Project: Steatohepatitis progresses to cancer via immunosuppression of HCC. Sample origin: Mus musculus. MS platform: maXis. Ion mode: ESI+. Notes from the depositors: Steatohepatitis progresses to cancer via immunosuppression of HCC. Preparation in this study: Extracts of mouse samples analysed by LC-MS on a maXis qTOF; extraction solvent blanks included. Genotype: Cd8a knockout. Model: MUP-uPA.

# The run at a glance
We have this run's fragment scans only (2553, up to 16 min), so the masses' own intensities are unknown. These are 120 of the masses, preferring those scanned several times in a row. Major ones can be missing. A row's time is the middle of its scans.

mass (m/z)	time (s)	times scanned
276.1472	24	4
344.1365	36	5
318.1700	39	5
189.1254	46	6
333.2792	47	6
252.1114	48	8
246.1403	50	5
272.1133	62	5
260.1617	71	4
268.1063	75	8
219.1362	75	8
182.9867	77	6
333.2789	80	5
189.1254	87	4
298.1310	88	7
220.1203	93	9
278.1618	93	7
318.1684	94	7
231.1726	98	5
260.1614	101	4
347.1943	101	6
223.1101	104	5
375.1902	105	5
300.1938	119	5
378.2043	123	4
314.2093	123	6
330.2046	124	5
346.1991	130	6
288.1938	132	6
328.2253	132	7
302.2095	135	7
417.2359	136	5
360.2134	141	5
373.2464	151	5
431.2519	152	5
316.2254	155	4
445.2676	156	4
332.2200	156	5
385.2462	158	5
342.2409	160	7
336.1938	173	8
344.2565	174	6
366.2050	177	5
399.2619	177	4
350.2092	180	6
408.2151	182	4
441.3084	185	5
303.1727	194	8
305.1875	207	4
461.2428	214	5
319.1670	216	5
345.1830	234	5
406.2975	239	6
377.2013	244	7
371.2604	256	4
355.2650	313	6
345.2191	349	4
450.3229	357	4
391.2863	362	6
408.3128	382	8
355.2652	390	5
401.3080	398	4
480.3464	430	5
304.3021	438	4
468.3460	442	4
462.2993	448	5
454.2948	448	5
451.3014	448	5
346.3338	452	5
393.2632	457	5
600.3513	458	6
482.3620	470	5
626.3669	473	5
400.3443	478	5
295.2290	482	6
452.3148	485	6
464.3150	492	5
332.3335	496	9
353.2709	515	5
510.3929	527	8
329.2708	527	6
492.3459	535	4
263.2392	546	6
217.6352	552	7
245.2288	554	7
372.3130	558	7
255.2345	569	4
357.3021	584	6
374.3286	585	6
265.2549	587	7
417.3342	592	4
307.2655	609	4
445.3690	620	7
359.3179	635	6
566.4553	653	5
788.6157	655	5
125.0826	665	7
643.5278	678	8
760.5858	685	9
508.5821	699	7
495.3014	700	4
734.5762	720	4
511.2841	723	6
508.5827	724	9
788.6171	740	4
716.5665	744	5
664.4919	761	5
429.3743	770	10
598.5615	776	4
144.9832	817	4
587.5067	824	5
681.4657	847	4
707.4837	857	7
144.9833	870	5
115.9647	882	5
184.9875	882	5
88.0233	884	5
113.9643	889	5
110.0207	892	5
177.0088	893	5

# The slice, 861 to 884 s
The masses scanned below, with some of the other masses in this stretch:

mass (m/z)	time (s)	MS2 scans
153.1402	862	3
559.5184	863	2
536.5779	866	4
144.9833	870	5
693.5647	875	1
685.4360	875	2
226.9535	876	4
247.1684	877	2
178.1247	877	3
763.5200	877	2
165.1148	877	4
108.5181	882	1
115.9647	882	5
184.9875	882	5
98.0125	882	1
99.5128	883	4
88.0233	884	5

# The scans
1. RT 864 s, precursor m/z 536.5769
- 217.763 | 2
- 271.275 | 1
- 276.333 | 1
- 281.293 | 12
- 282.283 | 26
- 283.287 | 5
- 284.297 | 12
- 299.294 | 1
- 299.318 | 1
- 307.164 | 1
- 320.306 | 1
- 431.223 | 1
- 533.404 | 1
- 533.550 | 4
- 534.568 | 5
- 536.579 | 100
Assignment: Tentative composition C36H74NO+. This scan alone may not settle the call. Confidence 0.72.
Peak formulas, by exact mass:
- 282.283: C18H36NO+
- 284.297: C18H38NO+
- 536.579: C36H74NO+ precursor

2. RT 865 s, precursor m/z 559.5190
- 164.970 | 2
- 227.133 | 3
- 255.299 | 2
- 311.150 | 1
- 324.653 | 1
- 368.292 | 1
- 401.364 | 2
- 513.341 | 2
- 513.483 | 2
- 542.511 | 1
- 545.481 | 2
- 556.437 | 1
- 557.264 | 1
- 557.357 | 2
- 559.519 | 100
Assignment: Ion formula C34H68N2NaO2+; adduct and structure open. This ion alone may not settle the call.

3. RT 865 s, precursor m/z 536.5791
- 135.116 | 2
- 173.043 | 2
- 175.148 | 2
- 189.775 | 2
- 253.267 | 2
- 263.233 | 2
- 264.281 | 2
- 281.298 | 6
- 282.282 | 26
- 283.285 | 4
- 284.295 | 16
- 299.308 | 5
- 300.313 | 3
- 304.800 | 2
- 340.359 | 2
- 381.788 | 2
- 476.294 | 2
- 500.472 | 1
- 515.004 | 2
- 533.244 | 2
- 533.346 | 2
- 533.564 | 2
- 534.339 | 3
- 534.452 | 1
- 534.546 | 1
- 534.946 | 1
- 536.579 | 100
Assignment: Tentative composition C36H74NO+. This scan alone may not settle the call. Confidence 0.73.
Peak formulas, by exact mass:
- 135.116: C10H15+
- 282.282: C18H36NO+
- 284.295: C18H38NO+
- 340.359: C22H46NO+
- 536.579: C36H74NO+ precursor

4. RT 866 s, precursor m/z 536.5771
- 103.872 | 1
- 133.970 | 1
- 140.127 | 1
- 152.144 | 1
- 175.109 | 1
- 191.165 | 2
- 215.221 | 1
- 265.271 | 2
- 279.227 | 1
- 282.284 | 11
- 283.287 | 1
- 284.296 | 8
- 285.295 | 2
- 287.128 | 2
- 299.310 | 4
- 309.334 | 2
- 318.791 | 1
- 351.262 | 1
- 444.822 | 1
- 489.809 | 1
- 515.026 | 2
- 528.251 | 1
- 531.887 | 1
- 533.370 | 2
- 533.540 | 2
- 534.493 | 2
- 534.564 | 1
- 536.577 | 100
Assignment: Tentative composition C36H74NO+. This scan alone may not settle the call.

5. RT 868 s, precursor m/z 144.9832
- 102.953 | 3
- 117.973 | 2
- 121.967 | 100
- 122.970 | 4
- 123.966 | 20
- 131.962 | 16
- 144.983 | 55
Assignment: Tentative composition C5H2N2NaS+. This scan alone may not settle the call. Some main peaks are unassigned, so the spectrum may be mixed.

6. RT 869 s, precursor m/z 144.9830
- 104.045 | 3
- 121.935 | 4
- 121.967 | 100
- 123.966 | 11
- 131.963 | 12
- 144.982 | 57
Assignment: Tentative composition C5H2N2NaS+. This scan alone may not settle the call. Some main peaks are unassigned, so the spectrum may be mixed.

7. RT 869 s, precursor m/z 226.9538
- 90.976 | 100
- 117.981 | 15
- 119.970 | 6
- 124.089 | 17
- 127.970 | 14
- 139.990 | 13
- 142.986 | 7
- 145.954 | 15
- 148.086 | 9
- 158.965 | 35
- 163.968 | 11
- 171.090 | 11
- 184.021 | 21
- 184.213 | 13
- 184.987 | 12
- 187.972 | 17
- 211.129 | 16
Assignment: Likely salt cluster ion. This scan alone may not settle the call. Confidence 0.77.

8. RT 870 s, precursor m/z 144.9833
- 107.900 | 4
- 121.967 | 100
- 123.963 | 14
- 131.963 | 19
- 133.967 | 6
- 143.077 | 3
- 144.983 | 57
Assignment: Tentative composition C5H2N2NaS+. This scan alone may not settle the call. Some main peaks are unassigned, so the spectrum may be mixed.

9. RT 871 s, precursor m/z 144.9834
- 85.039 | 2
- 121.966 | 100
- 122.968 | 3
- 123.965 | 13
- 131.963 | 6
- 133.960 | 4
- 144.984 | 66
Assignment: Tentative composition C5H2N2NaS+. This scan alone may not settle the call. Some main peaks are unassigned, so the spectrum may be mixed.

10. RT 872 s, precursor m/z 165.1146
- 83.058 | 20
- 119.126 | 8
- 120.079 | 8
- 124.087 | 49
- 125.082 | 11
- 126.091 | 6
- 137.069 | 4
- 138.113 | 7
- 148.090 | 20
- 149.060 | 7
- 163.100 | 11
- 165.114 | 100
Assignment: Ion formula C8H13N4+; adduct and structure open. This scan alone may not settle the call.

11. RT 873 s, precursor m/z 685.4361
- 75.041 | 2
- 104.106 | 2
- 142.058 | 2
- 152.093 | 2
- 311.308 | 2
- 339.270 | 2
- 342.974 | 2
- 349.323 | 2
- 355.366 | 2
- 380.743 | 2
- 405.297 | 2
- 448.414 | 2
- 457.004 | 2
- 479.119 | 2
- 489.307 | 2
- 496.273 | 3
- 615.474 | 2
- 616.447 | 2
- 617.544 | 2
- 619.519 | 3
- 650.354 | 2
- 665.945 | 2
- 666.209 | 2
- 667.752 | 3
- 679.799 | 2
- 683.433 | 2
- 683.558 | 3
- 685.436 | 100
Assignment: Tentative composition C42H63NaO4P+. This ion alone may not settle the call.

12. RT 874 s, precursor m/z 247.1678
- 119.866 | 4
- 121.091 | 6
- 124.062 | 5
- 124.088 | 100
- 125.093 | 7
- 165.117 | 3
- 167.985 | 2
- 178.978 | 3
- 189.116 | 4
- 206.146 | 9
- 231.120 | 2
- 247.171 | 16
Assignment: Tentative composition C12H19N6+. This scan alone may not settle the call. Confidence 0.90.
Peak formulas, by exact mass:
- 124.088: C6H10N3+
- 189.116: C10H13N4+ (C2H6N2 lost)
- 247.171: C12H19N6+ precursor

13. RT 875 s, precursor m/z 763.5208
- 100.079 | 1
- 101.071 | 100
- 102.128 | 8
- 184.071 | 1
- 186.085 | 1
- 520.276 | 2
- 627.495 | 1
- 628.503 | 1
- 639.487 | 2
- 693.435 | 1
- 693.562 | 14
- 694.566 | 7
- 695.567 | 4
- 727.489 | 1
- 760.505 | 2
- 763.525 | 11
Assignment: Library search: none. No confident formula. Small ions: 102.128 C6H16N+, 101.071 C4H9N2O+.

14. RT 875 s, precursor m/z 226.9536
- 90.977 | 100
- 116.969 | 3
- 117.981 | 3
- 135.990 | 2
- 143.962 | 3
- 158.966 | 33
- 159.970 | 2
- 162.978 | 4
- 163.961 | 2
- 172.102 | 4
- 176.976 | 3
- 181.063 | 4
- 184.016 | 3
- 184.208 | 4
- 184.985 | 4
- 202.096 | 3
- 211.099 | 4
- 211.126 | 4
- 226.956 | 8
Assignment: Likely salt cluster ion. Confidence 0.97.

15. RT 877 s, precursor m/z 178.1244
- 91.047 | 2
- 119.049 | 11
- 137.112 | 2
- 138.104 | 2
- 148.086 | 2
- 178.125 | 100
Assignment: Tentative composition C11H16NO+. Confidence 0.78.
Peak formulas, by exact mass:
- 119.049: C8H7O+ (C3H9N lost)
- 178.125: C11H16NO+ precursor

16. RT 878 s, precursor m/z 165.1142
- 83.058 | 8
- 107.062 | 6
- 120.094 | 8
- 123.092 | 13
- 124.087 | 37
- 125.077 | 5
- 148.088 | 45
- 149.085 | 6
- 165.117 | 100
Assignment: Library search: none. Ranked ion formulas (unconfirmed): C8H13N4+ 0.85. Assuming C8H13N4+: assigned ions: 148.088 C8H10N3+, 124.087 C6H10N3+, 123.092 C7H11N2+, 107.062 C6H7N2+. Neutral losses: NH3 to 148.088.

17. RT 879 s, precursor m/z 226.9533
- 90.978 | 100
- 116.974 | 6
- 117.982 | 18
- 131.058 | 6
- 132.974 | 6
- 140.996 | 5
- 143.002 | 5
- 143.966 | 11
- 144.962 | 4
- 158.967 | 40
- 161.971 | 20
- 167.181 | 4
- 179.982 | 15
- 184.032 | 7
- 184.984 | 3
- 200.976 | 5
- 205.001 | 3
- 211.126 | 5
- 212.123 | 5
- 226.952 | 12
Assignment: Likely salt cluster ion. Confidence 0.80.

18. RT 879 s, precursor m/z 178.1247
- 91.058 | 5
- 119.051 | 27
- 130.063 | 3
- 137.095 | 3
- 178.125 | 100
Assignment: Tentative composition C11H16NO+. Confidence 0.86.
Peak formulas, by exact mass:
- 119.051: C8H7O+ (C3H9N lost)
- 137.095: C9H13O+ (C2H3N lost)
- 178.125: C11H16NO+ precursor

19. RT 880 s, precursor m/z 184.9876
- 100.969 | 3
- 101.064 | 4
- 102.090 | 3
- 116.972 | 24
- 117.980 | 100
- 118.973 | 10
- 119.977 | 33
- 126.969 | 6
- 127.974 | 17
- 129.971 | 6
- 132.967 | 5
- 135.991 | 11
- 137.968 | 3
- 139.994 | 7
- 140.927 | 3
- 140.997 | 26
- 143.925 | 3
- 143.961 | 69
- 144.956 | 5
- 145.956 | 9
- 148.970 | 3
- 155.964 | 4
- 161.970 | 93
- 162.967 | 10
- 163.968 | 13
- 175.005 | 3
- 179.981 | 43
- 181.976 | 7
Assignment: Likely inorganic or metal-containing ion. Confidence 0.80.

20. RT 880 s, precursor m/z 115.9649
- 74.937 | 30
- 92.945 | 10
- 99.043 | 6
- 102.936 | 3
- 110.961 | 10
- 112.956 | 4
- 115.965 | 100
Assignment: Likely inorganic or metal-containing ion. This scan alone may not settle the call. Confidence 0.78.

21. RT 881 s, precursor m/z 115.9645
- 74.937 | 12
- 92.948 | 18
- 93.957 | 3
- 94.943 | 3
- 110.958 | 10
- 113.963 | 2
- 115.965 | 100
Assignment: Likely inorganic or metal-containing ion. Confidence 0.80.

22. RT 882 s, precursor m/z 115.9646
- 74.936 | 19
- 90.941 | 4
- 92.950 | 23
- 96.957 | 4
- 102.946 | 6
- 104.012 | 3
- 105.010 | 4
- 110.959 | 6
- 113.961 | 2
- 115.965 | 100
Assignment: Likely inorganic or metal-containing ion. Confidence 0.80.

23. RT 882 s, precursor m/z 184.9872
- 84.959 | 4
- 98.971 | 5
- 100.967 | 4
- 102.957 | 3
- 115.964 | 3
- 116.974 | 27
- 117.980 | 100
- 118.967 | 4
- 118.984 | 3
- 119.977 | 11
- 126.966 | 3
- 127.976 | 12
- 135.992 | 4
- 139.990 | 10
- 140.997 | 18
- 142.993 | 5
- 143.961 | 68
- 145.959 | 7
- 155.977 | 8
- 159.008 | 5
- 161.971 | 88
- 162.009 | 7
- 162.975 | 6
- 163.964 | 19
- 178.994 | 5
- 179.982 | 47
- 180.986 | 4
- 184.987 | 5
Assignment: Likely inorganic or metal-containing ion. Confidence 0.80.

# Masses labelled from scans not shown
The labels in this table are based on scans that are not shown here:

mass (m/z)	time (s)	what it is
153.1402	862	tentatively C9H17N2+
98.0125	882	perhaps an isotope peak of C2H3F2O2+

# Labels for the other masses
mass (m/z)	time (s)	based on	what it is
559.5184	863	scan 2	probably C34H68N2NaO2+
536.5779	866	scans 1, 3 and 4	tentatively C36H74NO+
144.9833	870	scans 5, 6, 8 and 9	tentatively C5H2N2NaS+ (the spectrum may be mixed)
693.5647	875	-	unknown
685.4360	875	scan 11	tentatively C42H63NaO4P+
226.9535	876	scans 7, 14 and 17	probably a salt cluster ion
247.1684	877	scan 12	tentatively C12H19N6+
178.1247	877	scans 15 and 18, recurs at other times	tentatively C11H16NO+ (perhaps background, or a peak's tail)
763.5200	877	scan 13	unknown
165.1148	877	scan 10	probably C8H13N4+
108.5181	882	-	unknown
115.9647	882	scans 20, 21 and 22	probably an inorganic or metal-containing ion
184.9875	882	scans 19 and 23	probably an inorganic or metal-containing ion
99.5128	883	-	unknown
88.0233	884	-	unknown